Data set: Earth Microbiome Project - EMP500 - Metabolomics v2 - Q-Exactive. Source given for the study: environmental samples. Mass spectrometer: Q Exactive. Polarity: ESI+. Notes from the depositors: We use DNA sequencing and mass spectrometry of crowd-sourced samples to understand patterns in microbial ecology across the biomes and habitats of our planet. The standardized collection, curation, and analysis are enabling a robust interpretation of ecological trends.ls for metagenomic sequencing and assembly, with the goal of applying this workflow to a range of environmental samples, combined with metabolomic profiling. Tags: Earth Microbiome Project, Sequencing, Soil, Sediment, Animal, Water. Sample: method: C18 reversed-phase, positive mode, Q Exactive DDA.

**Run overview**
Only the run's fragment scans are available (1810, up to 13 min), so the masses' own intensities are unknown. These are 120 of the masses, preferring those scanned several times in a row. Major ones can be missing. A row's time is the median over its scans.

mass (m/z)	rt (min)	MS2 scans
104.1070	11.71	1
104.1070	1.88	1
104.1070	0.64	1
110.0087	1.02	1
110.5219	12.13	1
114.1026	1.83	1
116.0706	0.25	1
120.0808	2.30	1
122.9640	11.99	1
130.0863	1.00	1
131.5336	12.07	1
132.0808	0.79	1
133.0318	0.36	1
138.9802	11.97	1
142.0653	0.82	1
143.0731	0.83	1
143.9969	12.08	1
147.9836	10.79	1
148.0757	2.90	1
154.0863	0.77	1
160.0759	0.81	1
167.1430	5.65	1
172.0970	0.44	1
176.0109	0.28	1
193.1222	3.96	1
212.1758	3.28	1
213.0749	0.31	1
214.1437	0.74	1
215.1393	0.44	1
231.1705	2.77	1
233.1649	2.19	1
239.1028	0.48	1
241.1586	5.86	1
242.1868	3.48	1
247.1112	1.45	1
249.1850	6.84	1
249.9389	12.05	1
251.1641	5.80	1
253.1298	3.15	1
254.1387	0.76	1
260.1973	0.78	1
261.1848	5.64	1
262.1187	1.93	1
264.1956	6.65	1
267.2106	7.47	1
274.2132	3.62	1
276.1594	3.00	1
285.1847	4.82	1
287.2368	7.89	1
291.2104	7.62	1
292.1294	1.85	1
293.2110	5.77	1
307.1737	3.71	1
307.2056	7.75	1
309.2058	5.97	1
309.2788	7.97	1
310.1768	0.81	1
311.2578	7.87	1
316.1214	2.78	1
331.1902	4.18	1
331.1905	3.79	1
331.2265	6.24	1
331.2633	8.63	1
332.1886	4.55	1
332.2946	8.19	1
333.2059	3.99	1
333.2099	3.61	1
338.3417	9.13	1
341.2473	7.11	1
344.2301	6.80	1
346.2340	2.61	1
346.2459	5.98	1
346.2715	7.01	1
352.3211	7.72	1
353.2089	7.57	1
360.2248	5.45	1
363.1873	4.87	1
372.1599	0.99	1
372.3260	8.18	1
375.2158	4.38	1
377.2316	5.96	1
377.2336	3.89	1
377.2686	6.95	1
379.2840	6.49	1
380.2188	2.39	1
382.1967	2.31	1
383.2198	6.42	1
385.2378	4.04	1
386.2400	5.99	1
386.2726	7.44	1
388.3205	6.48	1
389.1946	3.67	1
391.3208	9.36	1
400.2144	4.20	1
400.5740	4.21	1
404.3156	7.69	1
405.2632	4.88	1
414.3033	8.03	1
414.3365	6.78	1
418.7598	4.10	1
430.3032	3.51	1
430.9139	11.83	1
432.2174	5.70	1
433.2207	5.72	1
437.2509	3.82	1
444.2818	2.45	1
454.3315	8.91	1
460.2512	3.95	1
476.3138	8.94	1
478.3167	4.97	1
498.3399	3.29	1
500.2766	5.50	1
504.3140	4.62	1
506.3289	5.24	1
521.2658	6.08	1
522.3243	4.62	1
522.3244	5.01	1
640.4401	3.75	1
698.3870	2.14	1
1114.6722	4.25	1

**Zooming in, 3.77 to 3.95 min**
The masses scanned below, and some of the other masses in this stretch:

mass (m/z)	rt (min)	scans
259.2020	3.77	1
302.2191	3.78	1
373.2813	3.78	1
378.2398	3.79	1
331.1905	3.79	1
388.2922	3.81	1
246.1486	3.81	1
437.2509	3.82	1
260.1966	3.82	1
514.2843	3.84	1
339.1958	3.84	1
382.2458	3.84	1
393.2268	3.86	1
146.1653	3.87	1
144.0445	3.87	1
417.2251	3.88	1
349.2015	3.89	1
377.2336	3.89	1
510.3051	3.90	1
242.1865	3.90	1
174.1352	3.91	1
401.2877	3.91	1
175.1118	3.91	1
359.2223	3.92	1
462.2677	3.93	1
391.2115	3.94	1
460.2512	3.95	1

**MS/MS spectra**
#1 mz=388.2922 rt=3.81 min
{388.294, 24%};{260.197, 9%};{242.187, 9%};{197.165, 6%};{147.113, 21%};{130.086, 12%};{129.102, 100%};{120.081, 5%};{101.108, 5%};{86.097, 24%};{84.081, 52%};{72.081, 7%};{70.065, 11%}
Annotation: Ion C18H38N5O4+, likely [M+H]+ of C18H37N5O4; structure open.
Assigned peaks: m/z 388.294 precursor; m/z 260.197 C12H26N3O3+; m/z 242.187 C12H24N3O2+; m/z 197.165 C11H21N2O+; m/z 147.113 C6H15N2O2+; m/z 130.086 C6H12NO2+; m/z 129.102 C6H13N2O+; m/z 120.081 C8H10N+; m/z 101.108 C5H13N2+; m/z 86.097 C5H12N+; m/z 84.081 C5H10N+; m/z 72.081 C4H10N+; m/z 70.065 C4H8N+
Ranked candidates for C18H37N5O4 [M+H]+: 13% lysylleucyllysine, CC(C)CC(NC(=O)C(N)CCCCN)C(=O)NC(CCCCN)C(=O)O; 4% leucyllysyllysine, CC(C)CC(N)C(=O)NC(CCCCN)C(=O)NC(CCCCN)C(=O)O; 4% lysylisoleucyllysine, CCC(C)C(NC(=O)C(N)CCCCN)C(=O)NC(CCCCN)C(=O)O; 79% other

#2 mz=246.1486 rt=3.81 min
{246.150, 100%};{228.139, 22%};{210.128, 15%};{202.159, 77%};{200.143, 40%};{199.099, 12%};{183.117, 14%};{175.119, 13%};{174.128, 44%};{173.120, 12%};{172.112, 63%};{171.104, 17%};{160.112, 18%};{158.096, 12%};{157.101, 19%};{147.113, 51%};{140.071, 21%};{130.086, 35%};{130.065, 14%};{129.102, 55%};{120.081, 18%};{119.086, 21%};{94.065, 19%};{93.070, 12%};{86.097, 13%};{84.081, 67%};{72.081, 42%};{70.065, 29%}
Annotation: The ion is C15H20NO2+.
Assigned peaks: m/z 246.150 precursor; m/z 228.139 C15H18NO+ (H2O lost); m/z 210.128 C15H16N+ (2 H2O lost); m/z 202.159 C14H20N+ (CO2 lost); m/z 200.143 C14H18N+ (CH2O2 lost); m/z 199.099 C13H13NO+•; m/z 183.117 C14H15+ (CH5NO2 lost); m/z 174.128 C12H16N+ (C3H4O2 lost); m/z 173.120 C12H15N+•; m/z 172.112 C12H14N+ (C3H6O2 lost); m/z 171.104 C12H13N+•; m/z 160.112 C11H14N+ (C4H6O2 lost); m/z 158.096 C11H12N+ (C4H8O2 lost); m/z 157.101 C12H13+ (C3H7NO2 lost); m/z 140.071 C7H10NO2+; m/z 130.086 C6H12NO2+; m/z 130.065 C9H8N+; m/z 120.081 C8H10N+; m/z 119.086 C9H11+; m/z 94.065 C6H8N+; m/z 93.070 C7H9+; m/z 86.097 C5H12N+; m/z 84.081 C5H10N+; m/z 72.081 C4H10N+; m/z 70.065 C4H8N+

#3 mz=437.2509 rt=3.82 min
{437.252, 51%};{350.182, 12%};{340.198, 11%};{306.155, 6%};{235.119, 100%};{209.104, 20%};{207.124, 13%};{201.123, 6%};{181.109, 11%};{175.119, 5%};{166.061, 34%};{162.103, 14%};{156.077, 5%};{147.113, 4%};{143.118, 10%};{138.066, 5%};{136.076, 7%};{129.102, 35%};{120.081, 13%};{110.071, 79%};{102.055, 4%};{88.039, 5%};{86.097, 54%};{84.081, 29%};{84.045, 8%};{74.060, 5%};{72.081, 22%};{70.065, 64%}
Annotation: Ion C20H33N6O5+, likely [M+H]+ of C20H32N6O5; structure open. Likely class: Polypeptides.
Assigned peaks: m/z 437.252 precursor; m/z 350.182 C16H24N5O4+ (C4H9NO lost); m/z 340.198 C15H26N5O4+ (C5H7NO lost); m/z 306.155 C14H20N5O3+; m/z 235.119 C11H15N4O2+; m/z 209.104 C9H13N4O2+; m/z 207.124 C10H15N4O+; m/z 201.123 C9H17N2O3+; m/z 181.109 C8H13N4O+; m/z 175.119 C6H15N4O2+; m/z 166.061 C7H8N3O2+; m/z 162.103 C9H12N3+; m/z 156.077 C6H10N3O2+; m/z 147.113 C6H15N2O2+; m/z 143.118 C7H15N2O+; m/z 138.066 C6H8N3O+; m/z 136.076 C8H10NO+; m/z 129.102 C6H13N2O+; m/z 120.081 C8H10N+; m/z 110.071 C5H8N3+; m/z 102.055 C4H8NO2+; m/z 88.039 C3H6NO2+; m/z 86.097 C5H12N+; m/z 84.081 C5H10N+; m/z 84.045 C4H6NO+; m/z 74.060 C3H8NO+; m/z 72.081 C4H10N+; m/z 70.065 C4H8N+
Ranked candidates for C20H32N6O5 [M+H]+: 9% CCC(C)C(NC(=O)C(C)NC(=O)C(Cc1cnc[nH]1)NC(=O)C1CCCN1)C(=O)O (in silico); 6% CC(C)CC(NC(=O)C(C)NC(=O)C(Cc1cnc[nH]1)NC(=O)C1CCCN1)C(=O)O (in silico); 85% other

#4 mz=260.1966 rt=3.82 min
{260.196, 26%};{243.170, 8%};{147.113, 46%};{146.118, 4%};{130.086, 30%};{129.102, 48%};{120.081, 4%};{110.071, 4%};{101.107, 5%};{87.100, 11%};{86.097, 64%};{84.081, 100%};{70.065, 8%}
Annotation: [M+H]+ of C12H25N3O3; a weak lead is H-Lys-Leu-OH, CC(C)CC(NC(=O)C(N)CCCCN)C(=O)O or something close to it. Likely class: Carboxylic acids and derivatives.
Assigned peaks: m/z 260.196 precursor; m/z 243.170 C12H23N2O3+ (NH3 lost); m/z 147.113 C6H15N2O2+; m/z 146.118 C7H16NO2+; m/z 130.086 C6H12NO2+; m/z 129.102 C6H13N2O+; m/z 120.081 C8H10N+; m/z 110.071 C5H8N3+; m/z 101.107 C5H13N2+; m/z 86.097 C5H12N+; m/z 84.081 C5H10N+; m/z 70.065 C4H8N+

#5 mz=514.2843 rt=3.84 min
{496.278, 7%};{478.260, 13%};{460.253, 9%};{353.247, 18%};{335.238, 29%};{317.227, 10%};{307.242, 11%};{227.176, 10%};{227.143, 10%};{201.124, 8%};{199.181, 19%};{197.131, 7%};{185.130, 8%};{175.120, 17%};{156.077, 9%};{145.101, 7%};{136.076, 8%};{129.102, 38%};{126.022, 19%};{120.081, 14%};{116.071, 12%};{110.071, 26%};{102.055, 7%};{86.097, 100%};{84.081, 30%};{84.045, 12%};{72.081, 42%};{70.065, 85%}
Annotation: Ion C26H44NO7S+, likely [M+H]+ of C26H43NO7S; structure open. Likely class: Steroids and steroid derivatives. A better scan would help confirm this.
Assigned peaks: m/z 478.260 C26H40NO5S+ (2 H2O lost); m/z 460.253 C26H38NO4S+ (3 H2O lost); m/z 353.247 C24H33O2+; m/z 335.238 C24H31O+; m/z 317.227 C24H29+; m/z 307.242 C23H31+; m/z 227.143 C16H19O+; m/z 145.101 C11H13+; m/z 136.076 C8H10NO+; m/z 126.022 C2H8NO3S+; m/z 120.081 C8H10N+; m/z 116.071 C5H10NO2+; m/z 102.055 C4H8NO2+; m/z 86.097 C5H12N+; m/z 84.081 C5H10N+; m/z 84.045 C4H6NO+; m/z 72.081 C4H10N+; m/z 70.065 C4H8N+
Ranked candidates for C26H43NO7S [M+H]+: 15% 7-oxo-taurodeoxycholate, CC(CCC(=O)NCCS(=O)(=O)O)C1CCC2C3C(=O)CC4CC(O)CCC4(C)C3CC(O)C12C; 3% CC(CCC(=O)NCCS(=O)(=O)O)C1CCC2C3C(=O)C(O)C4CC(O)CCC4(C)C3CCC12C (in silico); 82% other

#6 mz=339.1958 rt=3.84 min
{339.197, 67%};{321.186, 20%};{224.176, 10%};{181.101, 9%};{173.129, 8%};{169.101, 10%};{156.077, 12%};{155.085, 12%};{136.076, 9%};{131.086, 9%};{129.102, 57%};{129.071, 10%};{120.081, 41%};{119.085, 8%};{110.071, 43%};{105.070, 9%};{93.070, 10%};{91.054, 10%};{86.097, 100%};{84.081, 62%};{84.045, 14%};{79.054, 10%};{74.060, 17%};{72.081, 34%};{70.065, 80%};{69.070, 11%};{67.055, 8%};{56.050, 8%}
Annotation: Losses from the precursor: H2O to 321.186. Low-mass fragments fit 173.129 C8H17N2O2+, 169.101 C13H13+, 155.085 C12H11+, 136.076 C8H10NO+, 131.086 C10H11+, 129.102 C6H13N2O+, 120.081 C8H10N+, 119.085 C9H11+, 110.071 C5H8N3+, 105.070 C8H9+, 93.070 C7H9+, 91.054 C7H7+, 86.097 C5H12N+, 84.081 C5H10N+, 84.045 C4H6NO+, 79.054 C6H7+, 74.060 C3H8NO+, 72.081 C4H10N+, 70.065 C4H8N+, 69.070 C5H9+, 67.055 C5H7+, 56.050 C3H6N+. Commonly read as 120.081 (phenylalanine immonium), 110.071 (histidine immonium), 86.097 (leucine or isoleucine immonium), though other structures fit. Ranked ion formulas (unconfirmed): C15H27N6OS+, score 0.08.

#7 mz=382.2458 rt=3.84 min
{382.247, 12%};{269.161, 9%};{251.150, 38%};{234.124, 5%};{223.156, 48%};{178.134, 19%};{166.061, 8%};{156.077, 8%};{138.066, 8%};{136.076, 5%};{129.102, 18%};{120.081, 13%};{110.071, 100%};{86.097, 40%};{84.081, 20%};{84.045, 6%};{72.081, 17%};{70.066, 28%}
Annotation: [M+H]+ of C18H31N5O4; a weak lead is CCC(C)C(NC(=O)C(Cc1cnc[nH]1)NC(=O)C(N)CC(C)C)C(=O)O or something close to it. Likely class: Polypeptides.
Assigned peaks: m/z 382.247 precursor; m/z 269.161 C12H21N4O3+; m/z 251.150 C12H19N4O2+; m/z 234.124 C12H16N3O2+; m/z 223.156 C11H19N4O+; m/z 178.134 C10H16N3+; m/z 166.061 C7H8N3O2+; m/z 156.077 C6H10N3O2+; m/z 138.066 C6H8N3O+; m/z 136.076 C8H10NO+; m/z 129.102 C6H13N2O+; m/z 120.081 C8H10N+; m/z 110.071 C5H8N3+; m/z 86.097 C5H12N+; m/z 84.081 C5H10N+; m/z 84.045 C4H6NO+; m/z 72.081 C4H10N+; m/z 70.066 C4H8N+

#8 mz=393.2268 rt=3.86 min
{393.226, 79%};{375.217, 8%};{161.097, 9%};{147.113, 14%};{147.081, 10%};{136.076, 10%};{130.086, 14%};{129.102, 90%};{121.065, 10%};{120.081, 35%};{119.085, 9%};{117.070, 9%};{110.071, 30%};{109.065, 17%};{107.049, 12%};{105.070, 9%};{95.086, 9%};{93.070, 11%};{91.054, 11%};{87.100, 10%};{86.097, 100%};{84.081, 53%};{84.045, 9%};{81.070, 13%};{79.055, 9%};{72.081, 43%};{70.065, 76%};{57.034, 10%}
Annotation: Low-mass fragments fit 147.113 C6H15N2O2+, 136.076 C8H10NO+, 130.086 C6H12NO2+, 129.102 C6H13N2O+, 121.065 C8H9O+, 120.081 C8H10N+, 119.085 C9H11+, 117.070 C9H9+, 110.071 C5H8N3+, 109.065 C7H9O+, 107.049 C7H7O+, 105.070 C8H9+, 95.086 C7H11+, 93.070 C7H9+, 91.054 C7H7+, 86.097 C5H12N+, 84.081 C5H10N+, 84.045 C4H6NO+, 81.070 C6H9+, 79.055 C6H7+, 72.081 C4H10N+, 70.065 C4H8N+, 57.034 C3H5O+. Commonly read as 120.081 (phenylalanine immonium), 110.071 (histidine immonium), 86.097 (leucine or isoleucine immonium), though other structures fit.

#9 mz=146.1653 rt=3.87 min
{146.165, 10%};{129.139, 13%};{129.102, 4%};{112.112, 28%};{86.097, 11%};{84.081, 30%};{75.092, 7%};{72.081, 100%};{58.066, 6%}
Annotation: [M+H]+ of spermidine (C7H19N3); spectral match. NCCCCNCCCN. Compound class: Organonitrogen compounds.
Assigned peaks: m/z 146.165 precursor; m/z 129.139 C7H17N2+ (NH3 lost); m/z 75.092 C3H11N2+ (C4H9N lost); m/z 72.081 C4H10N+ from *CCCCN; m/z 58.066 C3H8N+ (C4H12N2 lost)

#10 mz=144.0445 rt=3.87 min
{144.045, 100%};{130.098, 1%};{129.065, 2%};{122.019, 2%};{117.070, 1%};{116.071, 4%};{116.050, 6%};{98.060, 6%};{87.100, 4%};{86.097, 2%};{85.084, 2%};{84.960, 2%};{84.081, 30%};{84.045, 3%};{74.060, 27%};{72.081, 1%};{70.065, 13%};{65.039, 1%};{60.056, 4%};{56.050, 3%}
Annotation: Ion formula probably C9H6NO+. This ion alone may not settle the call.

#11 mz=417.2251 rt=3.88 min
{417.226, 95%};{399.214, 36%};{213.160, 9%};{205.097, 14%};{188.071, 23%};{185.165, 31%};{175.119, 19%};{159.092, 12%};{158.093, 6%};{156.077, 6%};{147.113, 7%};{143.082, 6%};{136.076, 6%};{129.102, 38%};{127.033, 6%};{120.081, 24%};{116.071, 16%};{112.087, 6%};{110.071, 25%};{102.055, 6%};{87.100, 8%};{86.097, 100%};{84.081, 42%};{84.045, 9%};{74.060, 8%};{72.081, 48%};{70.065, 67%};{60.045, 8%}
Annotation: Losses from the precursor: H2O to 399.214. Low-mass fragments fit 159.092 C10H11N2+, 158.093 C6H12N3O2+, 156.077 C6H10N3O2+, 147.113 C6H15N2O2+, 136.076 C8H10NO+, 129.102 C6H13N2O+, 120.081 C8H10N+, 116.071 C5H10NO2+, 112.087 C5H10N3+, 110.071 C5H8N3+, 102.055 C4H8NO2+, 86.097 C5H12N+, 84.081 C5H10N+, 84.045 C4H6NO+, 74.060 C3H8NO+, 72.081 C4H10N+, 70.065 C4H8N+, 60.045 C2H6NO+. Commonly read as 120.081 (phenylalanine immonium), 110.071 (histidine immonium), 86.097 (leucine or isoleucine immonium), though other structures fit. Ranked ion formulas (unconfirmed): C20H29N6O4+, score 0.20.

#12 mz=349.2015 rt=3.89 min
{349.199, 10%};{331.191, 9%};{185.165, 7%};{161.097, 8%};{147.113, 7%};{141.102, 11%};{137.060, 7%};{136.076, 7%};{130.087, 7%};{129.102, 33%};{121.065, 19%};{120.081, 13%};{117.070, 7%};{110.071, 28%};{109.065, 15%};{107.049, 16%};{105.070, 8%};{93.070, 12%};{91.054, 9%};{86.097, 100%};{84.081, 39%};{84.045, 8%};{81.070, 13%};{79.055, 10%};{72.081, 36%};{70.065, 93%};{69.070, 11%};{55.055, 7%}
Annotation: Ranked ion formulas (unconfirmed): C21H25N4O+, score 0.61. Top candidate: [M+H]+ of C21H24N4O. Assuming C21H25N4O+: peaks explained: 331.191 C21H23N4+, 161.097 C11H13O+, 141.102 C7H13N2O+, 136.076 C8H10NO+, 129.102 C6H13N2O+, 121.065 C8H9O+, 120.081 C8H10N+, 117.070 C9H9+, 110.071 C5H8N3+, 109.065 C7H9O+, 107.049 C7H7O+, 105.070 C8H9+, 93.070 C7H9+, 91.054 C7H7+, 86.097 C5H12N+, 84.081 C5H10N+, 84.045 C4H6NO+, 81.070 C6H9+, 79.055 C6H7+, 72.081 C4H10N+, 70.065 C4H8N+, 69.070 C5H9+, 55.055 C4H7+.

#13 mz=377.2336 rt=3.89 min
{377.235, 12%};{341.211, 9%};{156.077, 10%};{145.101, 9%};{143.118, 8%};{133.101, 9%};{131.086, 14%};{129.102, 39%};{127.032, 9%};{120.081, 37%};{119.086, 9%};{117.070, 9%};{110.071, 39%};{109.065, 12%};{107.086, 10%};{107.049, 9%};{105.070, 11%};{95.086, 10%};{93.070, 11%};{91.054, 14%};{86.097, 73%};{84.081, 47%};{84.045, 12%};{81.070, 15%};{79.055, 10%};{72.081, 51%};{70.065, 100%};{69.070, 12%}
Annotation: Best formula C23H28N4O as [M+H]+; not identified further.
Assigned peaks: m/z 377.235 precursor; m/z 145.101 C11H13+; m/z 143.118 C7H15N2O+; m/z 133.101 C10H13+; m/z 131.086 C10H11+; m/z 129.102 C6H13N2O+; m/z 120.081 C8H10N+; m/z 119.086 C9H11+; m/z 117.070 C9H9+; m/z 110.071 C5H8N3+; m/z 109.065 C7H9O+; m/z 107.086 C8H11+; m/z 107.049 C7H7O+; m/z 105.070 C8H9+; m/z 95.086 C7H11+; m/z 93.070 C7H9+; m/z 91.054 C7H7+; m/z 86.097 C5H12N+; m/z 84.081 C5H10N+; m/z 84.045 C4H6NO+; m/z 81.070 C6H9+; m/z 79.055 C6H7+; m/z 72.081 C4H10N+; m/z 70.065 C4H8N+; m/z 69.070 C5H9+

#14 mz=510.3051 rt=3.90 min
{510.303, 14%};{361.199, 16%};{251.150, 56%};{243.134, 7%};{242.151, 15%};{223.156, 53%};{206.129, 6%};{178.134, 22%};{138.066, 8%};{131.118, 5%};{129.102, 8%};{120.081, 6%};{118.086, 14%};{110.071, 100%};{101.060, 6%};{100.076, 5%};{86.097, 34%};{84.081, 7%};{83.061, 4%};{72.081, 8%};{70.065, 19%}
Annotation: Ion C23H40N7O6+, likely [M+H]+ of C23H39N7O6; structure open.
Assigned peaks: m/z 510.303 precursor; m/z 361.199 C17H25N6O3+; m/z 251.150 C12H19N4O2+; m/z 243.134 C11H19N2O4+; m/z 242.151 C11H20N3O3+; m/z 223.156 C11H19N4O+; m/z 206.129 C11H16N3O+; m/z 178.134 C10H16N3+; m/z 138.066 C6H8N3O+; m/z 131.118 C6H15N2O+; m/z 129.102 C6H13N2O+; m/z 120.081 C8H10N+; m/z 118.086 C5H12NO2+; m/z 110.071 C5H8N3+; m/z 101.060 C5H9O2+; m/z 100.076 C5H10NO+; m/z 86.097 C5H12N+; m/z 84.081 C5H10N+; m/z 83.061 C4H7N2+; m/z 72.081 C4H10N+; m/z 70.065 C4H8N+

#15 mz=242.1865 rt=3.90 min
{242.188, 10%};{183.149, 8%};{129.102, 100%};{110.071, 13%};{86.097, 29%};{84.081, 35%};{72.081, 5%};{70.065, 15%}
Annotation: Comes out with scan 4, and the two masses fit one molecule, C12H25N3O3, as [M+H]+ there and [M+H-H2O]+ here. That would make the ion C12H24N3O2+.
Assigned peaks: m/z 242.188 precursor; m/z 183.149 C10H19N2O+ (C2H5NO lost); m/z 129.102 C6H13N2O+; m/z 110.071 C5H8N3+; m/z 86.097 C5H12N+; m/z 84.081 C5H10N+; m/z 72.081 C4H10N+; m/z 70.065 C4H8N+

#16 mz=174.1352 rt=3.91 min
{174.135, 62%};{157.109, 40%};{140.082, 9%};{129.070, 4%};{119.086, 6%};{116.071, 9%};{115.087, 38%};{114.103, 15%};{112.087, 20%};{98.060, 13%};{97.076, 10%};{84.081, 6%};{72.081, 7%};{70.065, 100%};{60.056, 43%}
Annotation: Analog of Arginine (N=C(N)NCCCC(N)C(=O)O); mass difference -0.9840, +HN -O. 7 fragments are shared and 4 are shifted. Likely C6H15N5O, observed as [M+H]+. Probably O replaced by NH (such as acid to amide); the site is not known. Treat the relationship as a lead only.
Assigned peaks: m/z 174.135 precursor; m/z 157.109 C6H13N4O+ (NH3 lost); m/z 115.087 C5H11N2O+ (CH5N3 lost); m/z 114.103 C5H12N3+ (CH4N2O lost); m/z 112.087 C5H10N3+ (CH6N2O lost); m/z 97.076 C5H9N2+ (CH7N3O lost); m/z 72.081 C4H10N+; m/z 70.065 C4H8N+

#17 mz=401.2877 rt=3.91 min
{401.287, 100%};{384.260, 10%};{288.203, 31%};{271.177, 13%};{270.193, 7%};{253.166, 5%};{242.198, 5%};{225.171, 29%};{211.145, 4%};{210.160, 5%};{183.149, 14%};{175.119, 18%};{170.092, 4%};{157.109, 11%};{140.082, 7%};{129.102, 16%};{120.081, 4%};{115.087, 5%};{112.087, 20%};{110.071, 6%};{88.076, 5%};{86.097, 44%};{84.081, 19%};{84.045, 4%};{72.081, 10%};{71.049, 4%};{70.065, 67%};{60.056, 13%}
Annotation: [M+H]+ of C18H36N6O4; a weak lead is Arg-Ile-Ile, CCC(C)C(NC(=O)C(NC(=O)C(N)CCCN=C(N)N)C(C)CC)C(=O)O or something close to it. Likely class: Polypeptides.
Assigned peaks: m/z 401.287 precursor; m/z 384.260 C18H34N5O4+ (NH3 lost); m/z 288.203 C12H26N5O3+; m/z 271.177 C12H23N4O3+; m/z 270.193 C12H24N5O2+; m/z 253.166 C12H21N4O2+; m/z 242.198 C11H24N5O+; m/z 225.171 C11H21N4O+; m/z 211.145 C11H19N2O2+; m/z 210.160 C11H20N3O+; m/z 183.149 C10H19N2O+; m/z 175.119 C6H15N4O2+; m/z 170.092 C7H12N3O2+; m/z 157.109 C6H13N4O+; m/z 140.082 C6H10N3O+; m/z 129.102 C6H13N2O+; m/z 120.081 C8H10N+; m/z 115.087 C5H11N2O+; m/z 112.087 C5H10N3+; m/z 110.071 C5H8N3+; m/z 88.076 C4H10NO+; m/z 86.097 C5H12N+; m/z 84.081 C5H10N+; m/z 84.045 C4H6NO+; m/z 72.081 C4H10N+; m/z 71.049 C4H7O+; m/z 70.065 C4H8N+
Ranked candidates for C18H36N6O4 [M+H]+: 5% Arg-Ile-Ile, CCC(C)C(NC(=O)C(NC(=O)C(N)CCCN=C(N)N)C(C)CC)C(=O)O; 5% Arg-Leu-Leu, CC(C)CC(NC(=O)C(CC(C)C)NC(=O)C(N)CCCN=C(N)N)C(=O)O; 4% Arg-Leu-Ile, CCC(C)C(NC(=O)C(CC(C)C)NC(=O)C(N)CCCN=C(N)N)C(=O)O; 86% other

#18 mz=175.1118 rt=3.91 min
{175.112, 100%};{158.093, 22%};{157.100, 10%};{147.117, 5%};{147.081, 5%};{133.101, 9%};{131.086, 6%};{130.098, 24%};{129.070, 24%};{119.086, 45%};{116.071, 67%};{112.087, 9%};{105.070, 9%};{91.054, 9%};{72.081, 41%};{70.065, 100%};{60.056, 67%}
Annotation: Losses from the precursor: C2H6O to 129.070. Low-mass fragments fit 133.101 C10H13+, 131.086 C10H11+, 129.070 C10H9+, 119.086 C9H11+, 105.070 C8H9+, 91.054 C7H7+.

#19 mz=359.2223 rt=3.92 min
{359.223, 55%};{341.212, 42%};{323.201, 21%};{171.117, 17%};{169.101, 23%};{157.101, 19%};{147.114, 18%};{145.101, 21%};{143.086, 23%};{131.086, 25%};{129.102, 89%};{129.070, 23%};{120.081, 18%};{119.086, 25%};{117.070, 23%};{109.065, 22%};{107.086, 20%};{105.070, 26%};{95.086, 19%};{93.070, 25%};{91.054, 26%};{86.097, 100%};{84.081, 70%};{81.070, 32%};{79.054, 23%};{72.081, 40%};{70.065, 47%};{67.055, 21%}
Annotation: Losses from the precursor: H2O to 341.212, 2 H2O to 323.201. Low-mass fragments fit 171.117 C13H15+, 169.101 C13H13+, 157.101 C12H13+, 145.101 C11H13+, 143.086 C11H11+, 131.086 C10H11+, 129.102 C6H13N2O+, 129.070 C10H9+, 120.081 C8H10N+, 119.086 C9H11+, 117.070 C9H9+, 109.065 C7H9O+, 107.086 C8H11+, 105.070 C8H9+, 95.086 C7H11+, 93.070 C7H9+, 91.054 C7H7+, 86.097 C5H12N+, 84.081 C5H10N+, 81.070 C6H9+, 79.054 C6H7+, 72.081 C4H10N+, 70.065 C4H8N+, 67.055 C5H7+. Commonly read as 120.081 (phenylalanine immonium), 91.054 (benzyl or tropylium), 86.097 (leucine or isoleucine immonium), though other structures fit.

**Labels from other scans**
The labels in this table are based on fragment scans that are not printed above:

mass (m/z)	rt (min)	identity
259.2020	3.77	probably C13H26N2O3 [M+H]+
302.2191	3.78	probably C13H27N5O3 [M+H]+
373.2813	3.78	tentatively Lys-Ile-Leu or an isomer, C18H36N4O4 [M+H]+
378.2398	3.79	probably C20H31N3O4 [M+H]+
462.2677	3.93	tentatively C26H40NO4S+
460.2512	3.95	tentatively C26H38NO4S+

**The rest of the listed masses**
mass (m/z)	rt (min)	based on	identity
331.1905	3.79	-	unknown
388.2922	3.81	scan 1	probably C18H37N5O4 [M+H]+
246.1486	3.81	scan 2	C15H20NO2+
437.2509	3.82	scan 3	probably C20H32N6O5 [M+H]+
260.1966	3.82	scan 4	tentatively H-Lys-Leu-OH or an isomer, C12H25N3O3 [M+H]+
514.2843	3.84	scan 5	probably C26H43NO7S [M+H]+
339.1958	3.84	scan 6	unknown
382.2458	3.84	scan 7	tentatively CCC(C)C(NC(=O)C(Cc1cnc[nH]1)NC(=O)C(N)CC(C)C)C(=O)O or an isomer, C18H31N5O4 [M+H]+
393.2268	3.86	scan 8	unknown
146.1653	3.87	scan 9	putatively spermidine, C7H19N3 [M+H]+
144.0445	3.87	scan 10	tentatively C9H6NO+
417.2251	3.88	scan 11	unknown
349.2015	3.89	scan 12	unknown
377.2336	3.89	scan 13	probably C23H28N4O [M+H]+
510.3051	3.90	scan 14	probably C23H39N7O6 [M+H]+
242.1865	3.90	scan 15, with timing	probably [M+H-H2O]+ of the molecule that gives 260.1966 (tentatively H-Lys-Leu-OH or an isomer)
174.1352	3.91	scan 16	probably C6H15N5O [M+H]+
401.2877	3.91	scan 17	tentatively Arg-Ile-Ile or an isomer, C18H36N6O4 [M+H]+
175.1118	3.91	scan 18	unknown
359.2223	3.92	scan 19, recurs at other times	unknown (perhaps background, or a peak's tail)
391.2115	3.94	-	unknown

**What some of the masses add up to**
- At 3.82 min, 2 masses probably come from one molecule, tentatively H-Lys-Leu-OH or an isomer (C12H25N3O3): 260.1966 [M+H]+ and 242.1865 [M+H-H2O]+.